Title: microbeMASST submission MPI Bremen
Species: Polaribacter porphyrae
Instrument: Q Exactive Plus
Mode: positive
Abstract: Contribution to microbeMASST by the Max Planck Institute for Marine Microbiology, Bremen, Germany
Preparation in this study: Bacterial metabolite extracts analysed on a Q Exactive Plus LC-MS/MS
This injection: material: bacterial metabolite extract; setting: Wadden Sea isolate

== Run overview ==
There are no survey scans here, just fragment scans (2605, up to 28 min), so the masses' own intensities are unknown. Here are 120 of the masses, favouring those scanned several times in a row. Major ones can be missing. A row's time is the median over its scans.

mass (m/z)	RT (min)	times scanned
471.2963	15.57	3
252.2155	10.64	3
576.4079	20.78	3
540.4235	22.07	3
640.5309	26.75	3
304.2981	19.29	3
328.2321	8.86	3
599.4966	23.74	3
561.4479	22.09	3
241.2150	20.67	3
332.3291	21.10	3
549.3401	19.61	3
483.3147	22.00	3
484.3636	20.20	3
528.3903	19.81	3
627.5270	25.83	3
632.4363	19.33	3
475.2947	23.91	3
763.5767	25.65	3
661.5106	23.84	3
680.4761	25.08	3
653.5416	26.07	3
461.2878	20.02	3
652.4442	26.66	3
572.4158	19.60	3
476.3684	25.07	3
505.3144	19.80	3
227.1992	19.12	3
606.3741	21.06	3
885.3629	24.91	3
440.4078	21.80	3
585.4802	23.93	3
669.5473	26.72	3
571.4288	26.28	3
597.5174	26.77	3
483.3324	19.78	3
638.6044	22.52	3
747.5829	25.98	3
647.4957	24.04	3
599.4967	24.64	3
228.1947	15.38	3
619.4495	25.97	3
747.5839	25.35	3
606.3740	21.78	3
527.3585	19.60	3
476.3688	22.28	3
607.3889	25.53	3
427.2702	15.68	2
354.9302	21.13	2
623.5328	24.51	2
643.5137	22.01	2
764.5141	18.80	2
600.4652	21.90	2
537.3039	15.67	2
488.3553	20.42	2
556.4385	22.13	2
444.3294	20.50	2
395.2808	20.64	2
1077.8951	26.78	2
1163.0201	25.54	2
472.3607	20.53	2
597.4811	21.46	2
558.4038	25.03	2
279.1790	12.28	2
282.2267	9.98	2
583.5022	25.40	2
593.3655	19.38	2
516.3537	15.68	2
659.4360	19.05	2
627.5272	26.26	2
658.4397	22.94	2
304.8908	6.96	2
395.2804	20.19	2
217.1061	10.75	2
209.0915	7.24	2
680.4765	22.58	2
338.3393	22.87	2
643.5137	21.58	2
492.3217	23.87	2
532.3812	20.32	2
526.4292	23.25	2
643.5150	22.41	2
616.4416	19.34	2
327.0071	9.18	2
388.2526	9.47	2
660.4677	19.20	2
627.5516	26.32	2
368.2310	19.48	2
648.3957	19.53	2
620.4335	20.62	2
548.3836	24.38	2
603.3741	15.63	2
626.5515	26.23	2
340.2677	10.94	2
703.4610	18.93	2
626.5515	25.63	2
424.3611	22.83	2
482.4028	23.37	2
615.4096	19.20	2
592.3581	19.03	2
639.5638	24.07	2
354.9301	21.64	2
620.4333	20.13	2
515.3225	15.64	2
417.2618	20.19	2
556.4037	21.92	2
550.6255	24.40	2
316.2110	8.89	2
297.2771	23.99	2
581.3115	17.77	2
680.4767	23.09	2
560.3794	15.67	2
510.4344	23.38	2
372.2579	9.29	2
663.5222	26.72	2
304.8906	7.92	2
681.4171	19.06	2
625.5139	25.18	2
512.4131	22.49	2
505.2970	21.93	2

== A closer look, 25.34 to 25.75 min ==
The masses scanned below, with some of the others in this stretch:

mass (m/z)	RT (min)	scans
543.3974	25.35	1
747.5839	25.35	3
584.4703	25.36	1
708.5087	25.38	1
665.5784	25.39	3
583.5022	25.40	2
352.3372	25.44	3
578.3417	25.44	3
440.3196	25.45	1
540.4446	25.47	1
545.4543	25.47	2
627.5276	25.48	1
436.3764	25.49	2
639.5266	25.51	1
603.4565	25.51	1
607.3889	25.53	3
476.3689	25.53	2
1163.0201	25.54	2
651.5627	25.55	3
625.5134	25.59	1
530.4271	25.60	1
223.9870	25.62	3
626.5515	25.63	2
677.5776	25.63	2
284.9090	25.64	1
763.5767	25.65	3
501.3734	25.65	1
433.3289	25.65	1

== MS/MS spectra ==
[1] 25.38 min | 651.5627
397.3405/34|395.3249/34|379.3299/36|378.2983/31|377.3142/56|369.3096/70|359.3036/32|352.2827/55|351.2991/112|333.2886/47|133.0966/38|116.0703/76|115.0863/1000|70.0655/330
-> Tentatively CCCCCCCCC=CCCCCCCCCCCCC(=O)OC(CCCCC)CCCCCC(=O)NC(CCCN)C(=O)O or a related isomer (C39H74N2O5, [M+H]+). Likely class: Carboxylic acids and derivatives.
Assigned peaks:
  369.3096: C21H41N2O3+
  352.2827: C21H38NO3+
  351.2991: C21H39N2O2+
  333.2886: C21H37N2O+
  116.0703: C5H10NO2+
  115.0863: C5H11N2O+
  70.0655: C4H8N+

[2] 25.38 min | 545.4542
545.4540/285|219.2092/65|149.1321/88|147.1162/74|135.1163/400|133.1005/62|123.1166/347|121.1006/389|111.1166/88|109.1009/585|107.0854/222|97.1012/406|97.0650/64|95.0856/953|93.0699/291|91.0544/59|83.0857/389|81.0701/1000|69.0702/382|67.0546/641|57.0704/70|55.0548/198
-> Ion formula probably C35H61O4+.
Assigned peaks:
  545.4540: precursor
  149.1321: C11H17+
  147.1162: C11H15+
  135.1163: C10H15+
  133.1005: C10H13+
  123.1166: C9H15+
  121.1006: C9H13+
  111.1166: C8H15+
  109.1009: C8H13+
  107.0854: C8H11+
  97.1012: C7H13+
  97.0650: C6H9O+
  95.0856: C7H11+
  93.0699: C7H9+
  91.0544: C7H7+
  83.0857: C6H11+
  81.0701: C6H9+
  69.0702: C5H9+
  67.0546: C5H7+
  57.0704: C4H9+
  55.0548: C4H7+

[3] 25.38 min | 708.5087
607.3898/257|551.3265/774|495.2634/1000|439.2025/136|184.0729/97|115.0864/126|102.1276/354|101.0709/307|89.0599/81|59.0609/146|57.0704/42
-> Small ions: 115.0864 C5H11N2O+, 102.1276 C6H16N+, 101.0709 C4H9N2O+, 89.0599 C4H9O2+. No formula scored well. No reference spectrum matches.

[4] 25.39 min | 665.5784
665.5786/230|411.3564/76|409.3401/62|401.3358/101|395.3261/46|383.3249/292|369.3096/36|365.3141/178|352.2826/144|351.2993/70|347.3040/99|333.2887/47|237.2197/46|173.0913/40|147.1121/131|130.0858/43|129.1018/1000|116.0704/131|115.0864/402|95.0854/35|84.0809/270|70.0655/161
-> C40H77N2O5+; most likely C40H76N2O5 as [M+H]+. No structure assigned. Likely class: Carboxylic acids and derivatives.
Possible structures for C40H76N2O5 [M+H]+ (probability):
  CCCCCCCCC=CCCCCCCCC(=O)OC(CCCCCCCC)CCCCCCCC(=O)NC(CCCN)C(=O)O, p=0.07
  CCCCCCCCCCCCCC(CC(=O)NC(CCCN)C(=O)O)OC(=O)CCCCCCCCCC1CC1CCCCCC, p=0.06
  CCCCCCCCC=CCCCCCCCC(=O)OC(CCCCCCCCCCCCCC)CC(=O)NC(CCCN)C(=O)O (in silico), p=0.06
  other, p=0.81
Assigned peaks:
  665.5786: precursor
  411.3564: C24H47N2O3+
  401.3358: C22H45N2O4+
  395.3261: C23H43N2O3+
  383.3249: C22H43N2O3+
  351.2993: C21H39N2O2+
  347.3040: C22H39N2O+
  333.2887: C21H37N2O+
  147.1121: C6H15N2O2+
  130.0858: C6H12NO2+
  129.1018: C6H13N2O+
  116.0704: C5H10NO2+
  115.0864: C5H11N2O+
  84.0809: C5H10N+
  70.0655: C4H8N+

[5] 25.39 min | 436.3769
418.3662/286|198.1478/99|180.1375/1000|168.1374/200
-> Likely the lipid Cer 27:3;O2 (C27H49NO3, [M+H]+).
Assigned peaks:
  418.3662: C27H48NO2+
  198.1478: C11H20NO2+
  180.1375: C11H18NO+
  168.1374: C10H18NO+

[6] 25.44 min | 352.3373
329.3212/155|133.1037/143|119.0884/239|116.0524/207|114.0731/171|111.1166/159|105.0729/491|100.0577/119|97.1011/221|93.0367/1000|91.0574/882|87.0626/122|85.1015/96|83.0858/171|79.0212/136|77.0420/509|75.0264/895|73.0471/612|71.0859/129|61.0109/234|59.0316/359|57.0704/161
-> Small ions: 111.1166 C8H15+, 97.1011 C7H13+, 85.1015 C6H13+, 83.0858 C6H11+, 71.0859 C5H11+. No formula scored well. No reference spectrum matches.

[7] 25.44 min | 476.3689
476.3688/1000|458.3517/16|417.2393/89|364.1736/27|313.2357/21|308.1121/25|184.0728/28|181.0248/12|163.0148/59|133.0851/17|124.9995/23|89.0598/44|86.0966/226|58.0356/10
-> Small ions: 89.0598 C4H9O2+, 86.0966 C5H12N+. Possible markers: 89.0598 (polyethylene glycol unit). No formula scored well. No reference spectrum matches.

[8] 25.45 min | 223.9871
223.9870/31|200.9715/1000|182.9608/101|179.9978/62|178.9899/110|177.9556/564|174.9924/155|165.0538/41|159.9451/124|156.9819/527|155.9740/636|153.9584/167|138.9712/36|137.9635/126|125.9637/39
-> Likely inorganic or metal-containing ion.

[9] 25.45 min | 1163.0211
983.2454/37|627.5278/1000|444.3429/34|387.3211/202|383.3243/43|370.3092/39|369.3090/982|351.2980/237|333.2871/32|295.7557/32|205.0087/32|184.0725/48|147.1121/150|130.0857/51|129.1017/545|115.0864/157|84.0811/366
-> Small ions: 147.1121 C6H15N2O2+, 130.0857 C6H12NO2+, 129.1017 C6H13N2O+, 115.0864 C5H11N2O+, 84.0811 C5H10N+. Possible markers: 84.0811 (lysine or pipecolate immonium). No formula scored well. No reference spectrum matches.

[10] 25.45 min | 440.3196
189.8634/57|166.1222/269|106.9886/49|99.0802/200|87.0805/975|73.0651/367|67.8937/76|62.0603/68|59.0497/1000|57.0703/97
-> Small ions: 166.1222 C10H16NO+, 99.0802 C6H11O+, 87.0805 C5H11O+, 73.0651 C4H9O+, 62.0603 C2H8NO+. No formula scored well. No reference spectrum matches.

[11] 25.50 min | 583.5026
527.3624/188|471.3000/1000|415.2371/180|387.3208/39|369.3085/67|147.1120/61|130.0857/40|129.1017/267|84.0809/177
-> Ion formula probably C34H67N2O5+. This scan alone may not settle the call. Some main peaks are unassigned, so the spectrum may be mixed.

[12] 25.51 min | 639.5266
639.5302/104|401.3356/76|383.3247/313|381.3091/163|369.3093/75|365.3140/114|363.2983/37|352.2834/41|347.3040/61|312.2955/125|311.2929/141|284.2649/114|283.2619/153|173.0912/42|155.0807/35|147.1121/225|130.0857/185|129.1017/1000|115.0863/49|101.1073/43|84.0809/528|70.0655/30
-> C37H71N2O6+; most likely C37H70N2O6 as [M+H]+. No structure assigned.
Assigned peaks:
  639.5302: precursor
  401.3356: C22H45N2O4+
  383.3247: C22H43N2O3+
  381.3091: C22H41N2O3+
  369.3093: C21H41N2O3+
  352.2834: C21H38NO3+
  347.3040: C22H39N2O+
  311.2929: C20H39O2+
  283.2619: C18H35O2+
  173.0912: C7H13N2O3+
  147.1121: C6H15N2O2+
  130.0857: C6H12NO2+
  129.1017: C6H13N2O+
  115.0863: C5H11N2O+
  101.1073: C5H13N2+
  84.0809: C5H10N+

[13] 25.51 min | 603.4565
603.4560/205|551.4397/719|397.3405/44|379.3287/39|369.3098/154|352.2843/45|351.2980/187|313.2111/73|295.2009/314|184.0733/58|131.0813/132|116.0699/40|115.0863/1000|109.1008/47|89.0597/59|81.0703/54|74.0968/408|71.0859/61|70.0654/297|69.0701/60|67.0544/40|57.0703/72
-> Small ions: 131.0813 C5H11N2O2+, 115.0863 C5H11N2O+, 89.0597 C4H9O2+, 81.0703 C6H9+, 71.0859 C5H11+, 70.0654 C4H8N+, 69.0701 C5H9+, 57.0703 C4H9+. Possible markers: 70.0654 (proline immonium). No formula scored well. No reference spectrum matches.

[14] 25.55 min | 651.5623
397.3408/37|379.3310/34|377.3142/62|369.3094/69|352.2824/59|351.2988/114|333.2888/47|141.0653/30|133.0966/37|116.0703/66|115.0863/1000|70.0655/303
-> Tentatively CCCCCCCCC=CCCCCCCCCCCCC(=O)OC(CCCCC)CCCCCC(=O)NC(CCCN)C(=O)O or a related isomer (C39H74N2O5, [M+H]+). Likely class: Carboxylic acids and derivatives.
Assigned peaks:
  369.3094: C21H41N2O3+
  351.2988: C21H39N2O2+
  333.2888: C21H37N2O+
  116.0703: C5H10NO2+
  115.0863: C5H11N2O+
  70.0655: C4H8N+

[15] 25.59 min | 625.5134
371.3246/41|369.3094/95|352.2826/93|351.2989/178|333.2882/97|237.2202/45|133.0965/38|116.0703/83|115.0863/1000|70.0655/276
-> C36H69N2O6+; most likely C36H68N2O6 as [M+H]+. No structure assigned. Likely class: Carboxylic acids and derivatives.
Assigned peaks:
  369.3094: C21H41N2O3+
  351.2989: C21H39N2O2+
  237.2202: C16H29O+
  116.0703: C5H10NO2+
  115.0863: C5H11N2O+
  70.0655: C4H8N+

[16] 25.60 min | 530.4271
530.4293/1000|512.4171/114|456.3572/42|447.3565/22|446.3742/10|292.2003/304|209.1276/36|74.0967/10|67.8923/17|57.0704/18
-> C32H56N3O3+; most likely C32H55N3O3 as [M+H]+. No structure assigned.

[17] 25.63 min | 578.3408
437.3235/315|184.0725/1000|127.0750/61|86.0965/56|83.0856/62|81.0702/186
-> Ion formula C28H53NO9P+; adduct and structure open. Likely class: Glycerophospholipids.
Assigned peaks:
  184.0725: C5H15NO4P+
  127.0750: C7H11O2+
  86.0965: C5H12N+
  83.0856: C6H11+
  81.0702: C6H9+

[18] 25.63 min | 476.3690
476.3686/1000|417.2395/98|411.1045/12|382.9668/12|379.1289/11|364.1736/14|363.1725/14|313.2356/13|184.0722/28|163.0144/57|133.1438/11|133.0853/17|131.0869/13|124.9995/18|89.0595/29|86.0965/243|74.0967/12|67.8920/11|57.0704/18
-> Tentatively the lipid Cer 27:2;O3 (C27H51NO4, [M+Na]+). This ion alone may not settle the call.
Assigned peaks:
  476.3686: precursor
  86.0965: C5H12N+
  74.0967: C4H12N+
  57.0704: C4H9+

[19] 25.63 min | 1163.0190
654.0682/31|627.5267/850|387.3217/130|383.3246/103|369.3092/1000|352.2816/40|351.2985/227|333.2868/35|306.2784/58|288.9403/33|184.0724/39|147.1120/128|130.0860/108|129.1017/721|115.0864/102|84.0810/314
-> Small ions: 147.1120 C6H15N2O2+, 130.0860 C6H12NO2+, 129.1017 C6H13N2O+, 115.0864 C5H11N2O+, 84.0810 C5H10N+. Possible markers: 84.0810 (lysine or pipecolate immonium). No formula scored well. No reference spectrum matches.

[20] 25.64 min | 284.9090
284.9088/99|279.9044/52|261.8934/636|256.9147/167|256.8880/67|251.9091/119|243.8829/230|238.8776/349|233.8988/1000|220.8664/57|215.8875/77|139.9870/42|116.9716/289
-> Likely inorganic or metal-containing ion.

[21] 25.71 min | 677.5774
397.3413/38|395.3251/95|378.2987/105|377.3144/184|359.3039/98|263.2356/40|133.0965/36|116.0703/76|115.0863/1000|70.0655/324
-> C41H77N2O5+; most likely C41H76N2O5 as [M+H]+. No structure assigned. Likely class: Carboxylic acids and derivatives.
Possible structures for C41H76N2O5 [M+H]+ (probability):
  CCCCCCCCC=CCCCCCCCC(=O)OC(C=CCCCCCCCC)CCCCCCC(=O)NC(CCCN)C(=O)O, p=0.06
  CCCCCCCCC=CCCCCCCCC(=O)OC(CCCCCC=CCCCCCCCC)CC(=O)NC(CCCN)C(=O)O (in silico), p=0.05
  other, p=0.89
Assigned peaks:
  395.3251: C23H43N2O3+
  378.2987: C23H40NO3+
  377.3144: C23H41N2O2+
  359.3039: C23H39N2O+
  263.2356: C18H31O+
  116.0703: C5H10NO2+
  115.0863: C5H11N2O+
  70.0655: C4H8N+

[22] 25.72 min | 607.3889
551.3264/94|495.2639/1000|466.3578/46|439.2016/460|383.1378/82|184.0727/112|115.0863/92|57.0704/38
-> C38H56O4P+; most likely C38H55O4P as [M+H]+. No structure assigned.
Possible structures for C38H55O4P [M+H]+ (probability):
  CC(C)(C)c1ccc(OP(=O)(Oc2ccc(C(C)(C)C)cc2C(C)(C)C)Oc2ccc(C(C)(C)C)cc2C(C)(C)C)cc1 (in silico), p=0.16
  (2-tert-butylphenyl) bis(2,4-ditert-butylphenyl) phosphate, CC(C)(C)c1ccc(OP(=O)(Oc2ccccc2C(C)(C)C)Oc2ccc(C(C)(C)C)cc2C(C)(C)C)c(C(C)(C)C)c1, p=0.04
  other, p=0.80
Assigned peaks:
  551.3264: C34H48O4P+
  495.2639: C30H40O4P+
  439.2016: C26H32O4P+

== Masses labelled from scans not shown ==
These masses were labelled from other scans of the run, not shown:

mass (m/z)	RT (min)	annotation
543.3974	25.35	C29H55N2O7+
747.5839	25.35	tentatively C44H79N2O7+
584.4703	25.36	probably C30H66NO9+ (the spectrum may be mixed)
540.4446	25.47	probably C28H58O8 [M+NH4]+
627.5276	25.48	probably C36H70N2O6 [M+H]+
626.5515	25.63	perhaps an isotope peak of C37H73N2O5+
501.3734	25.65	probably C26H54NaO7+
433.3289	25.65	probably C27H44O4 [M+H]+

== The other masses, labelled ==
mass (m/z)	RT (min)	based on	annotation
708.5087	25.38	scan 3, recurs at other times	unlabelled (perhaps background, or a peak's tail)
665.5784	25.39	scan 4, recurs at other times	probably C40H76N2O5 [M+H]+ (perhaps background, or a peak's tail)
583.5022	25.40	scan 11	tentatively C34H67N2O5+ (the spectrum may be mixed)
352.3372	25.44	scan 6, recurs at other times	unlabelled (perhaps background, or a peak's tail)
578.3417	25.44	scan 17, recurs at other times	C28H53NO9P+ (perhaps background, or a peak's tail)
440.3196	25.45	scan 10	unlabelled
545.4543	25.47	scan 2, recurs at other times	tentatively C35H61O4+ (perhaps background, or a peak's tail)
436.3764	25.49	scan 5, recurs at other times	likely Cer 27:3;O2, C27H49NO3 [M+H]+ (perhaps background, or a peak's tail)
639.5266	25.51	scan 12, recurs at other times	probably C37H70N2O6 [M+H]+ (perhaps background, or a peak's tail)
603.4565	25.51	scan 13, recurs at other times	unlabelled (perhaps background, or a peak's tail)
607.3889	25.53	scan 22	probably C38H55O4P [M+H]+
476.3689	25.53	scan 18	tentatively Cer 27:2;O3, C27H51NO4 [M+Na]+
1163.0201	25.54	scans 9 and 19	unlabelled
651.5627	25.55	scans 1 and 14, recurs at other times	tentatively CCCCCCCCC=CCCCCCCCCCCCC(=O)OC(CCCCC)CCCCCC(=O)NC(CCCN)C(=O)O or an isomer, C39H74N2O5 [M+H]+ (perhaps background, or a peak's tail)
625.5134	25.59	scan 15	probably C36H68N2O6 [M+H]+
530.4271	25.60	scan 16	probably C32H55N3O3 [M+H]+
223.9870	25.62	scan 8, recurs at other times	probably an inorganic or metal-containing ion (perhaps background, or a peak's tail)
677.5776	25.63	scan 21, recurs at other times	probably C41H76N2O5 [M+H]+ (perhaps background, or a peak's tail)
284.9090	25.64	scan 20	probably an inorganic or metal-containing ion
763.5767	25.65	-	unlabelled